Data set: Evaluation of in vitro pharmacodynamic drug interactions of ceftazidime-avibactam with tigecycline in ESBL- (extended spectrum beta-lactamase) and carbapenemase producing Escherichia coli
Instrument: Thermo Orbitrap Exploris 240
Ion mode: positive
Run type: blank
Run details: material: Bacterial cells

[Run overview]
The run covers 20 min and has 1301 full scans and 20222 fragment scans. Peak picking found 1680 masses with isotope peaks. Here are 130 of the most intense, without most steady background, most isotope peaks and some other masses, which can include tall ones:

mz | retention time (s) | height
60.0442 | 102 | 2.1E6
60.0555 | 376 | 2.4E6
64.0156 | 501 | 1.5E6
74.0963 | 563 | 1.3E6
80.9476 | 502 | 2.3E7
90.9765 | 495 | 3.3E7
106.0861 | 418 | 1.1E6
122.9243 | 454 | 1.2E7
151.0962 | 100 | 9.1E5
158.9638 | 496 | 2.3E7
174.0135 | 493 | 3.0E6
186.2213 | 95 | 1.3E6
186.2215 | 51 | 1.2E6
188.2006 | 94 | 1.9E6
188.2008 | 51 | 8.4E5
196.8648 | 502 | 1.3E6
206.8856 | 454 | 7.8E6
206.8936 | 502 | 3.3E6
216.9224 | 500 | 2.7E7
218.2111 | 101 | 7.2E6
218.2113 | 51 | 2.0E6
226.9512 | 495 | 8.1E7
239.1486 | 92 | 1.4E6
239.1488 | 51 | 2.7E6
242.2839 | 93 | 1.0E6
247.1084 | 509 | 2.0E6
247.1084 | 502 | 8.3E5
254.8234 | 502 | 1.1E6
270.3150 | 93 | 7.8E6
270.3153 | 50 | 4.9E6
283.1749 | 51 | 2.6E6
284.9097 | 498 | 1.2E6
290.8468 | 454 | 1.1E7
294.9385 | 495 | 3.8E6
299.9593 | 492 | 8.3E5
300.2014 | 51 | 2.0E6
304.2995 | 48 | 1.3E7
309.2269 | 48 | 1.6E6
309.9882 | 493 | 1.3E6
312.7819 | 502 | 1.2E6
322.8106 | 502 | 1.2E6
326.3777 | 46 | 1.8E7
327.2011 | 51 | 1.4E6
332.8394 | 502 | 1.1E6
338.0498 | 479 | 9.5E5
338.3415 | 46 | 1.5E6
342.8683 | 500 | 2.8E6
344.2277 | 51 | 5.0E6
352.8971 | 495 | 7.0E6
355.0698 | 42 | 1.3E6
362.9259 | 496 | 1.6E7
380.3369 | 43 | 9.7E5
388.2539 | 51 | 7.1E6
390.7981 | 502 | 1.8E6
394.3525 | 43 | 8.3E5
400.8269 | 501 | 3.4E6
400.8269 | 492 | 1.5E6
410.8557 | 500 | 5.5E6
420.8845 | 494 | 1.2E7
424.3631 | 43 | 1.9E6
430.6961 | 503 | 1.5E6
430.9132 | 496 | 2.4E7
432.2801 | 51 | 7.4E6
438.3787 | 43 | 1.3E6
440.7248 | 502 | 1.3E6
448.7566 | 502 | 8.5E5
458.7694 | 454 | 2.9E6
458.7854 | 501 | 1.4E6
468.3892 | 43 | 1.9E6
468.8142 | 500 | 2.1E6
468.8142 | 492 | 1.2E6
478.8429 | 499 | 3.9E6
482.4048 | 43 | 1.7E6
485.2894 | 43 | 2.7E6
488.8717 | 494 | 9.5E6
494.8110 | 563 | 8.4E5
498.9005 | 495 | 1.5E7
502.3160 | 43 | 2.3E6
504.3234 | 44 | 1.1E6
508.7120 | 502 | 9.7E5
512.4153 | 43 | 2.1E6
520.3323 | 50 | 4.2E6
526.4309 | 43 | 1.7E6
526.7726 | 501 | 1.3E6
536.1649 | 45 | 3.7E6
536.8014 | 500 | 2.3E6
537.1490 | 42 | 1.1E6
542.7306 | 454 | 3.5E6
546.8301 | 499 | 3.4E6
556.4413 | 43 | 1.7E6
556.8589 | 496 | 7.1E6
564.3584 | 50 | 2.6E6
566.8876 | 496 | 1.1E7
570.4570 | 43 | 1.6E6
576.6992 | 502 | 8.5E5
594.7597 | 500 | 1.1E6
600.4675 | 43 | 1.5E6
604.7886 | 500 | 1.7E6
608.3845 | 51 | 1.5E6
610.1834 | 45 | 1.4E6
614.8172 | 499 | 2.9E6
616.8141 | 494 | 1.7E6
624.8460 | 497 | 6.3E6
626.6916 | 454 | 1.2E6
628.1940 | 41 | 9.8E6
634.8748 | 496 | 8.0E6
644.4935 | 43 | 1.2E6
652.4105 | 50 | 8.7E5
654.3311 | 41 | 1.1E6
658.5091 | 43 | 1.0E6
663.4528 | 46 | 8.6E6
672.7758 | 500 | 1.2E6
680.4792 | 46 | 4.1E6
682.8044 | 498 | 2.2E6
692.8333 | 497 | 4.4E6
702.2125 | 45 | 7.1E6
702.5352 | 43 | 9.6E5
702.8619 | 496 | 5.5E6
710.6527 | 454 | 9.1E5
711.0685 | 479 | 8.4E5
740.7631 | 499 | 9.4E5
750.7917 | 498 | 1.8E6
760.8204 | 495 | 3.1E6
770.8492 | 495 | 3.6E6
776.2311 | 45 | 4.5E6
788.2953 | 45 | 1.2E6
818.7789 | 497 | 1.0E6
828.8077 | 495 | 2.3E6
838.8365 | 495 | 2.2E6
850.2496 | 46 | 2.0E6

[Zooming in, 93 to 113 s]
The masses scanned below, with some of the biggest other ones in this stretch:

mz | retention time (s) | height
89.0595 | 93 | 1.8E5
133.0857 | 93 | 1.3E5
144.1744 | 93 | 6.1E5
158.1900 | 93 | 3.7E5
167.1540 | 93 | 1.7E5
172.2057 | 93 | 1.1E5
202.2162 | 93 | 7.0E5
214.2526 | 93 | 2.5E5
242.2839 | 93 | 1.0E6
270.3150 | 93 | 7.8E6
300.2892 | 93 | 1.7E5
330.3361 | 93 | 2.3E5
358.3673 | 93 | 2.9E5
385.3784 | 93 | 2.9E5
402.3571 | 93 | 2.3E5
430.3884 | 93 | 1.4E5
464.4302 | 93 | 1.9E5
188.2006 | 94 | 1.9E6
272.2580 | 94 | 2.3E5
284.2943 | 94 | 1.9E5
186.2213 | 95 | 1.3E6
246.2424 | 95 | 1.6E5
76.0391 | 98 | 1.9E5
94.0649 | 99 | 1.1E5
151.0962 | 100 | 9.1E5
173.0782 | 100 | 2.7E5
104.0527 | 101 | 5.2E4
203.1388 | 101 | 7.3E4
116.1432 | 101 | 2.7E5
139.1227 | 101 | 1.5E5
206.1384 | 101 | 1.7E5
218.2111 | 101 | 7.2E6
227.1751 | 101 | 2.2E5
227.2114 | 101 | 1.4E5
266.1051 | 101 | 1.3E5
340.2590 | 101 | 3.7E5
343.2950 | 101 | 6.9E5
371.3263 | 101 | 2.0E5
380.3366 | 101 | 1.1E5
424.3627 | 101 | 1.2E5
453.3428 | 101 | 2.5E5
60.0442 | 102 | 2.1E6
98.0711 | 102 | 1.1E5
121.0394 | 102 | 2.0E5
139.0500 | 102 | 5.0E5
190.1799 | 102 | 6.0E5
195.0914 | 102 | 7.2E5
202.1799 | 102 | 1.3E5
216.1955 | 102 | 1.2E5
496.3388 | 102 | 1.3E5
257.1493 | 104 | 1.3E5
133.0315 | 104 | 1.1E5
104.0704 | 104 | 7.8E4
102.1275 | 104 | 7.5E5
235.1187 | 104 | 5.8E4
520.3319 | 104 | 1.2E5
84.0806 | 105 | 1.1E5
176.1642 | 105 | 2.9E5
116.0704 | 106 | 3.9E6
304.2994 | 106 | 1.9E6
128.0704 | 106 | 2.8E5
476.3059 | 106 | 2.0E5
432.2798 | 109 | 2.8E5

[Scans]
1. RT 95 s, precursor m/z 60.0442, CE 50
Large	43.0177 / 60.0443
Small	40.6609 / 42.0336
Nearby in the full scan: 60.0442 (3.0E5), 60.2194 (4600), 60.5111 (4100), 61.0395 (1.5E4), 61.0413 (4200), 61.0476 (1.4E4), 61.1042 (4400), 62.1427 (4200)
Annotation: Composition C2H6NO+; not identified further. Confidence 1.00. Likely class: Carboximidic acids and derivatives.
Peak assignments: 42.0336 C2H4N+ (loss of H2O); 43.0177 C2H3O+ (loss of NH3); 60.0443 C2H6NO+ precursor

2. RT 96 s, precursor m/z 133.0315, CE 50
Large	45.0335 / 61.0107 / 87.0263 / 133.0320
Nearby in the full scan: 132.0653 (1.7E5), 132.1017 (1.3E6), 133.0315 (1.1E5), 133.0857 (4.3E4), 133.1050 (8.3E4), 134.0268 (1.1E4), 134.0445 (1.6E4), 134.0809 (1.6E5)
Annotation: Composition C5H9O2S+; not identified further. Confidence 0.99.
Ranked candidates for C5H8O2S [M+H]+: 2,4-dimethyl-1,3-oxathiolan-5-one, CC1OC(=O)C(C)S1, p=0.13; THTC, O=C(O)C1CCCS1, p=0.04; something else, p=0.83
Peak assignments: 45.0335 C2H5O+ (loss of C3H4OS); 61.0107 C2H5S+ (loss of C3H4O2); 87.0263 C4H7S+ (loss of CH2O2); 133.0320 C5H9O2S+ precursor

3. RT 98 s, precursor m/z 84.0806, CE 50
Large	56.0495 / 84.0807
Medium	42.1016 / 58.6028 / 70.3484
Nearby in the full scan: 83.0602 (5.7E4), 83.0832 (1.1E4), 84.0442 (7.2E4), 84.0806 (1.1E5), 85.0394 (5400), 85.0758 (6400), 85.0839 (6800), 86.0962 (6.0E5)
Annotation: Composition C5H10N+; not identified further. A better scan would help confirm this. Confidence 0.97.
Ranked candidates for C5H9N [M+H]+: 1-Piperideine, C1=NCCCC1, p=0.09; Pentanenitrile, CCCCC#N, p=0.04; something else, p=0.87
Peak assignments: 56.0495 C3H6N+ (loss of C2H4); 84.0807 C5H10N+ precursor

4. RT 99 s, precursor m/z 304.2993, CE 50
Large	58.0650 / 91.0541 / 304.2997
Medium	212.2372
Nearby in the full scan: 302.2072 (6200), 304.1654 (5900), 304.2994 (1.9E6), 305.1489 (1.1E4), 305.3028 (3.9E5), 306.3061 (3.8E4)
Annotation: Composition C21H38N+; not identified further. Confidence 1.00. Likely class: Benzene and substituted derivatives.
Peak assignments: 58.0650 C3H8N+; 91.0541 C7H7+; 212.2372 C14H30N+ (loss of C7H8); 304.2997 C21H38N+ precursor

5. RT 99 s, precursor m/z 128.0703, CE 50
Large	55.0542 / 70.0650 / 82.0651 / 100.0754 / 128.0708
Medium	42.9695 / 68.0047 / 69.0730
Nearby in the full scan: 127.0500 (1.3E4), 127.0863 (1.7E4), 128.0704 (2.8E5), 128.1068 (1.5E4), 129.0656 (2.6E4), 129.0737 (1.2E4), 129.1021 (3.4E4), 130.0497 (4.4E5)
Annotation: Composition C6H10NO2+; not identified further. Confidence 0.99.
Ranked candidates for C6H9NO2 [M+H]+: 5,6,7,7a-tetrahydro-3H-pyrrolo[1,2-c][1,3]oxazol-1-one, O=C1OCN2CCCC12, p=0.21; something else, p=0.79
Peak assignments: 55.0542 C4H7+ (loss of C2H3NO2); 70.0650 C4H8N+ (loss of C2H2O2); 82.0651 C5H8N+ (loss of CH2O2); 100.0754 C5H10NO+ (loss of CO); 128.0708 C6H10NO2+ precursor

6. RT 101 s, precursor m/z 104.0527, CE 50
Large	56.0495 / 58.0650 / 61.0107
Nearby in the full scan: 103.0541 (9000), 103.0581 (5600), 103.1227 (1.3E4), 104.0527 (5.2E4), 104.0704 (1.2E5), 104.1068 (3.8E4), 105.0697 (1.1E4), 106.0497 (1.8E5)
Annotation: Ion C4H10NS+, likely [M+H]+ of C4H9NS; structure open. Confidence 0.94.
Ranked candidates for C4H9NS [M+H]+: CSCCC=N (in silico), p=0.17; 1-(methylsulfanylmethyl)aziridine, CSCN1CC1, p=0.10; N-(methylsulfanylmethyl)ethenamine, C=CNCSC, p=0.05; something else, p=0.68
Peak assignments: 56.0495 C3H6N+ (loss of CH4S); 58.0650 C3H8N+ (loss of CH2S); 61.0107 C2H5S+ (loss of C2H5N)

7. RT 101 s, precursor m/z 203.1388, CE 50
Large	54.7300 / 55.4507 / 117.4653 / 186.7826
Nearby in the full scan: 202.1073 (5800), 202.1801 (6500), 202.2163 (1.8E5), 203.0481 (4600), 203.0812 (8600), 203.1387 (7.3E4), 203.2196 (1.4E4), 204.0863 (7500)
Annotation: Composition C9H19N2O3+; not identified further. A better scan would help confirm this. Some main peaks are unassigned, so the spectrum may be mixed.

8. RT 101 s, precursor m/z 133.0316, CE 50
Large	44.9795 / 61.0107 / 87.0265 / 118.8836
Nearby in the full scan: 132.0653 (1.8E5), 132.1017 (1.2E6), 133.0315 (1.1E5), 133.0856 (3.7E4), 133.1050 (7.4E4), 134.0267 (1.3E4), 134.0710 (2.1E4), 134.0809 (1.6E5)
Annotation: Composition C5H9O2S+; not identified further. Confidence 1.00.
Peak assignments: 44.9795 CHS+ (loss of C4H8O2); 61.0107 C2H5S+ (loss of C3H4O2); 87.0265 C4H7S+ (loss of CH2O2)

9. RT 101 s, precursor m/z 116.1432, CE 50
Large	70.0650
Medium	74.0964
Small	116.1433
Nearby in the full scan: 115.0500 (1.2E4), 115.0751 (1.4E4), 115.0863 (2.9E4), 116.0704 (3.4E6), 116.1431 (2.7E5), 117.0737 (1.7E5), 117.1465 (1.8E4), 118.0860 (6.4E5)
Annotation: Best ion formula, uncertain: C7H18N+. Some main peaks are unassigned, so the spectrum may be mixed. The spectrum may be mixed.

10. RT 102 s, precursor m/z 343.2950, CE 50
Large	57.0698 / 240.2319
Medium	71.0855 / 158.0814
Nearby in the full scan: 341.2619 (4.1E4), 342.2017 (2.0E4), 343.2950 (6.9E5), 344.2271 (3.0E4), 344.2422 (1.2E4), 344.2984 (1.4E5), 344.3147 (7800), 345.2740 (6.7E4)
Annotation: Composition C19H39N2O3+; not identified further. Confidence 1.00. Likely class: Carboxylic acids and derivatives.
Peak assignments: 57.0698 C4H9+; 71.0855 C5H11+; 158.0814 C7H12NO3+; 240.2319 C15H30NO+

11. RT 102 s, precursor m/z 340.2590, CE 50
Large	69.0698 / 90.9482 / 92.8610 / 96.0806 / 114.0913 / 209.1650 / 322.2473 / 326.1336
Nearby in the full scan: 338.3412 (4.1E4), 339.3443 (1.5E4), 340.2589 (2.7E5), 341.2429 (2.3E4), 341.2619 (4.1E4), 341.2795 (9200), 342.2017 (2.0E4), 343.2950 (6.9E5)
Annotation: [M+H]+ of C18H33N3O3, probably O=C1CCCCCNC(=O)CCCCCNC(=O)CCCCCN1. Confidence 0.71. Likely class: Lactams.
Ranked candidates for C18H33N3O3 [M+H]+: O=C1CCCCCNC(=O)CCCCCNC(=O)CCCCCN1, p=0.71; something else, p=0.29
Peak assignments: 69.0698 C5H9+; 96.0806 C6H10N+; 114.0913 C6H12NO+; 209.1650 C12H21N2O+

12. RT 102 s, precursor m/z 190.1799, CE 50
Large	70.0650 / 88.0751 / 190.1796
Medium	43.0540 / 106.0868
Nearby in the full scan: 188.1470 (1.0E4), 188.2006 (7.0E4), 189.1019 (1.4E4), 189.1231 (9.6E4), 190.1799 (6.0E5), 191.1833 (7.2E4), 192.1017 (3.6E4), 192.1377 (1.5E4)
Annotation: Ion C10H24NO2+, likely [M+H]+ of C10H23NO2; structure open. Confidence 0.89.
Peak assignments: 43.0540 C3H7+; 70.0650 C4H8N+; 88.0751 C4H10NO+; 106.0868 C4H12NO2+ (loss of C6H12); 190.1796 C10H24NO2+ precursor

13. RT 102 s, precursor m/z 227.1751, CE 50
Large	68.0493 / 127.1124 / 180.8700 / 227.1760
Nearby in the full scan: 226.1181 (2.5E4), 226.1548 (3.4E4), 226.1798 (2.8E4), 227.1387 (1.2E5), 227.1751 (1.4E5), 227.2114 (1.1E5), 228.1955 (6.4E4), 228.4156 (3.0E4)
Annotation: Composition C12H23N2O2+; not identified further. Confidence 0.90.
Peak assignments: 68.0493 C4H6N+; 127.1124 C8H15O+; 227.1760 C12H23N2O2+ precursor

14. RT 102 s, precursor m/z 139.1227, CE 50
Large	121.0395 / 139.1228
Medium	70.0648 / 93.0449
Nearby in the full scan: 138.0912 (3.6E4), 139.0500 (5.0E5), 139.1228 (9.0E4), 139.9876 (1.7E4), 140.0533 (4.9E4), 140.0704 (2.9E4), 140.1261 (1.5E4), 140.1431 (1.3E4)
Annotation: Best ion formula, uncertain: C8H15N2+. May be an in-source fragment. Some main peaks are unassigned, so the spectrum may be mixed. The spectrum may be mixed.

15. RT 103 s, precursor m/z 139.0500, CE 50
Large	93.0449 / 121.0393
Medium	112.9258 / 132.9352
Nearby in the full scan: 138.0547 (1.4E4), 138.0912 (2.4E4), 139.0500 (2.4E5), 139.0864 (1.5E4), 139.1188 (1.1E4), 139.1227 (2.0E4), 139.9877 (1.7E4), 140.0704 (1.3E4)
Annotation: Ion C6H7N2O2+, likely [M+H]+ of C6H6N2O2; structure open. Confidence 0.79.
Ranked candidates for C6H6N2O2 [M+H]+: Urocanic acid, O=C(O)C=Cc1cnc[nH]1, p=0.32; Nicoxamat, O=C(NO)c1cccnc1, p=0.03; something else, p=0.65
Peak assignments: 93.0449 C5H5N2+ (loss of CH2O2); 121.0393 C6H5N2O+ (loss of H2O)

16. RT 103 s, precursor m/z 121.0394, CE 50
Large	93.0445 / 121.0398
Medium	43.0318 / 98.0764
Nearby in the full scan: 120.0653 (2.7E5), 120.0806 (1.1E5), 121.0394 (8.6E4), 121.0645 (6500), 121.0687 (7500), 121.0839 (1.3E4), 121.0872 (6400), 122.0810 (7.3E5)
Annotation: Elutes with scan 15, which has this ion among its fragments, so it may be a piece formed before the scan. From this scan alone: Ion C6H5N2O+, likely [M+H]+ of C6H4N2O; structure open. Confidence 0.74.
Peak assignments: 93.0445 C5H5N2+ (loss of CO); 121.0398 C6H5N2O+ precursor

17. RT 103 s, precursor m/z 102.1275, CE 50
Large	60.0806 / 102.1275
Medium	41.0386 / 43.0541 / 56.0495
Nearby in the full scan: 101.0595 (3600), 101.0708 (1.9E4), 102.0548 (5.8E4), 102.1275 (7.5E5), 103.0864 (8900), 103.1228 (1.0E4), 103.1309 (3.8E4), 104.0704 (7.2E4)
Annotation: Composition C6H16N+; not identified further. Confidence 1.00. Likely class: Organonitrogen compounds.
Peak assignments: 41.0386 C3H5+; 43.0541 C3H7+ (loss of C3H9N); 60.0806 C3H10N+ (loss of C3H6); 102.1275 C6H16N+ precursor

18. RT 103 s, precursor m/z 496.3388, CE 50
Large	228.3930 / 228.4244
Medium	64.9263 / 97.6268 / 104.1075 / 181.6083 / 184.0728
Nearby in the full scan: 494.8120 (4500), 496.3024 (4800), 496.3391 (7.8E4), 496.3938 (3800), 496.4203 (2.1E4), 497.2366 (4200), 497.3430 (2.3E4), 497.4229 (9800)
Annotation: Composition C24H51NO7P+; not identified further. Some main peaks are unassigned, so the spectrum may be mixed.

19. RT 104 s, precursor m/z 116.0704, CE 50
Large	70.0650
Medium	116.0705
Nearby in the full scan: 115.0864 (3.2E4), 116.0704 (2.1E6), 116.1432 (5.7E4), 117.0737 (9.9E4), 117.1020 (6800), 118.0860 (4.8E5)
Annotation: Composition C5H10NO2+; not identified further. Confidence 1.00. Likely class: Carboxylic acids and derivatives. May be an in-source fragment.
Peak assignments: 70.0650 C4H8N+ (loss of CH2O2); 116.0705 C5H10NO2+ precursor

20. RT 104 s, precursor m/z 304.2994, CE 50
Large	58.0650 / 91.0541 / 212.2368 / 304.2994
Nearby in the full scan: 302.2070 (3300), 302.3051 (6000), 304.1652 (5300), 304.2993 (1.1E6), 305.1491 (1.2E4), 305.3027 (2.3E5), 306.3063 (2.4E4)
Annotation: [M]+ of C21H38N: Benzododecinium, CCCCCCCCCCCC[N+](C)(C)Cc1ccccc1, or an isomer much like it. Confidence 0.97. Likely class: Benzene and substituted derivatives.
Peak assignments: 58.0650 C3H8N+; 91.0541 C7H7+; 212.2368 C14H30N+ (loss of C7H8); 304.2994 C21H38N+ precursor

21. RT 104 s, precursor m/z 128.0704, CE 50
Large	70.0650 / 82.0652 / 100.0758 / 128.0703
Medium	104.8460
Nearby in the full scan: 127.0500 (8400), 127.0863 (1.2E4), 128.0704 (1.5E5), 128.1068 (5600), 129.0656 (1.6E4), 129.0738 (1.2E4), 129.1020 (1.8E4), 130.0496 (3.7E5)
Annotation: Composition C6H10NO2+; not identified further. Confidence 0.99.
Ranked candidates for C6H9NO2 [M+H]+: 5,6,7,7a-tetrahydro-3H-pyrrolo[1,2-c][1,3]oxazol-1-one, O=C1OCN2CCCC12, p=0.21; something else, p=0.79
Peak assignments: 70.0650 C4H8N+ (loss of C2H2O2); 82.0652 C5H8N+ (loss of CH2O2); 100.0758 C5H10NO+ (loss of CO); 128.0703 C6H10NO2+ precursor

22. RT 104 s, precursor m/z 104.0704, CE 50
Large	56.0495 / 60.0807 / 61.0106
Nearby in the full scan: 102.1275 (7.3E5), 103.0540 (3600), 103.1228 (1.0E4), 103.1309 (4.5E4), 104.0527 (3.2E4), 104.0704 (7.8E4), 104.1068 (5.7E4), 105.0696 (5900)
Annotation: Ion C4H10NO2+, likely [M+H]+ of C4H9NO2; structure open. Confidence 0.98.
Peak assignments: 56.0495 C3H6N+ (loss of CH4O2); 60.0807 C3H10N+ (loss of CO2)

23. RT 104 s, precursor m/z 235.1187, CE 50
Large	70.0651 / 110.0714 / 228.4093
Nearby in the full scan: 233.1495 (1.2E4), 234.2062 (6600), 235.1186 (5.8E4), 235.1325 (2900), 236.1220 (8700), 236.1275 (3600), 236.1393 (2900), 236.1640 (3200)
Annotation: Composition C11H15N4O2+; not identified further. Some main peaks are unassigned, so the spectrum may be mixed.

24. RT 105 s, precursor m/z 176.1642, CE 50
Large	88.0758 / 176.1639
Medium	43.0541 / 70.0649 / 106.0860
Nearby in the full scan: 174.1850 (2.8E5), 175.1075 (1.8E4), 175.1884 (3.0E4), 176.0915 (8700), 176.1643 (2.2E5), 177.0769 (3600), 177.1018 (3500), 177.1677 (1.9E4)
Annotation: Ion C9H22NO2+, likely [M+H]+ of C9H21NO2; structure open. Confidence 0.76.
Peak assignments: 43.0541 C3H7+; 70.0649 C4H8N+; 88.0758 C4H10NO+ (loss of C5H12O); 106.0860 C4H12NO2+ (loss of C5H10); 176.1639 C9H22NO2+ precursor

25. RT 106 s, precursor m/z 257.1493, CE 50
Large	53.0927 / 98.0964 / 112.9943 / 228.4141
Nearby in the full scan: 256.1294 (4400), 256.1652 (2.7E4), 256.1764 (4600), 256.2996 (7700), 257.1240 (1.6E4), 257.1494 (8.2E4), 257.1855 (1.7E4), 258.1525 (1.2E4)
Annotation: Composition C12H21N2O4+; not identified further. A better scan would help confirm this. Some main peaks are unassigned, so the spectrum may be mixed.

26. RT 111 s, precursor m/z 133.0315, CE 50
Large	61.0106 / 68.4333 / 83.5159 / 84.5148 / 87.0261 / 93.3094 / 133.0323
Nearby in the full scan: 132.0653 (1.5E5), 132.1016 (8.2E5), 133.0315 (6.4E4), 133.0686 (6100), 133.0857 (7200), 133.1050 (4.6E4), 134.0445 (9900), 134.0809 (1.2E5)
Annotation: Composition C5H9O2S+; not identified further.

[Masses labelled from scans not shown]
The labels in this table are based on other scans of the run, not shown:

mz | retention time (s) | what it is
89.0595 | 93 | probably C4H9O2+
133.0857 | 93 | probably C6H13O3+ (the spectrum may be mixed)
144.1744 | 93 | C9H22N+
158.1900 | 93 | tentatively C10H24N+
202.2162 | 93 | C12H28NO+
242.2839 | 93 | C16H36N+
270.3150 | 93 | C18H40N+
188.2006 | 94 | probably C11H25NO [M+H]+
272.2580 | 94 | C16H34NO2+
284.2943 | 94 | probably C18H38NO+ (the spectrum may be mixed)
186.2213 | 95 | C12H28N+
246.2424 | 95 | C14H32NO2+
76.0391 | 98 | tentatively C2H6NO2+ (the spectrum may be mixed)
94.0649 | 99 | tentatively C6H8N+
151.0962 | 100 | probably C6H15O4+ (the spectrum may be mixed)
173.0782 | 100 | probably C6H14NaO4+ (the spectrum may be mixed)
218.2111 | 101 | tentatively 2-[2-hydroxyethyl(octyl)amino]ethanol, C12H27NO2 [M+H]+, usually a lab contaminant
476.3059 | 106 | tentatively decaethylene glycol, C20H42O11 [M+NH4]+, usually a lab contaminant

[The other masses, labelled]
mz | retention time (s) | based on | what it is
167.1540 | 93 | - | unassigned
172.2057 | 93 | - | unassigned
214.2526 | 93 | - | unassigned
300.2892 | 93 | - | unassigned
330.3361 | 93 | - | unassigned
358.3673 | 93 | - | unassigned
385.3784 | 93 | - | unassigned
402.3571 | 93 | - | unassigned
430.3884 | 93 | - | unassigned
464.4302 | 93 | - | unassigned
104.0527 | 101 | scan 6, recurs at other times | probably C4H9NS [M+H]+ (perhaps background, or a peak's tail)
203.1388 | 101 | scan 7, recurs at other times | probably C9H19N2O3+ (the spectrum may be mixed) (perhaps background, or a peak's tail)
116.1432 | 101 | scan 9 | tentatively C7H18N+ (the spectrum may be mixed)
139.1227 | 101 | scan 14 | tentatively C8H15N2+ (the spectrum may be mixed)
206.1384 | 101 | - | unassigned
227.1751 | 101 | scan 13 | C12H23N2O2+
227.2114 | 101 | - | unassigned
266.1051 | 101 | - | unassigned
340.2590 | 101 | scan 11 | likely O=C1CCCCCNC(=O)CCCCCNC(=O)CCCCCN1, C18H33N3O3 [M+H]+, usually a lab contaminant
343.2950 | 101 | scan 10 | C19H39N2O3+
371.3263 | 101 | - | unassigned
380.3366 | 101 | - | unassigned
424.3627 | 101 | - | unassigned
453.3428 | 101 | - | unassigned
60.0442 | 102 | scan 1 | C2H6NO+
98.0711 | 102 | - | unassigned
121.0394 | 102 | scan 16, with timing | C6H5N2O+, probably an in-source fragment of the molecule that gives 139.0500 (C6H6N2O2)
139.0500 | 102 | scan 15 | probably C6H6N2O2 [M+H]+
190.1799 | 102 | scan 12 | probably C10H23NO2 [M+H]+
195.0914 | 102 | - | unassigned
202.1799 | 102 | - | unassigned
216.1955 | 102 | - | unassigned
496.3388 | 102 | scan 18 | probably C24H51NO7P+ (the spectrum may be mixed)
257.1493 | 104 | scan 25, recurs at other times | probably C12H21N2O4+ (the spectrum may be mixed) (perhaps background, or a peak's tail)
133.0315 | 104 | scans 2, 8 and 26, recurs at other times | C5H9O2S+ (perhaps background, or a peak's tail)
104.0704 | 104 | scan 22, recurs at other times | probably C4H9NO2 [M+H]+ (perhaps background, or a peak's tail)
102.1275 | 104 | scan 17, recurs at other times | C6H16N+ (perhaps background, or a peak's tail)
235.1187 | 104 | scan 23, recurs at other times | probably C11H15N4O2+ (the spectrum may be mixed) (perhaps background, or a peak's tail)
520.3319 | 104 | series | probably an ethoxylated polymer, in a series with steps of C2H4O
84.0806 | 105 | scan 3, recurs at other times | probably C5H10N+ (perhaps background, or a peak's tail)
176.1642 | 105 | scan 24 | probably C9H21NO2 [M+H]+
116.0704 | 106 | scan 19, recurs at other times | C5H10NO2+ (perhaps background, or a peak's tail)
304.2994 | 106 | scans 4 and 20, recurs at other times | Benzododecinium or an isomer, C21H38N [M]+, usually a lab contaminant (perhaps background, or a peak's tail)
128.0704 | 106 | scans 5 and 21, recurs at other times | C6H10NO2+ (perhaps background, or a peak's tail)
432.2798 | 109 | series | probably an ethoxylated polymer, in a series with steps of C2H4O

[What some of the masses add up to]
- At 102 s, 2 masses probably come from one molecule, C6H6N2O2: 139.0500 [M+H]+ and 121.0394 fragment.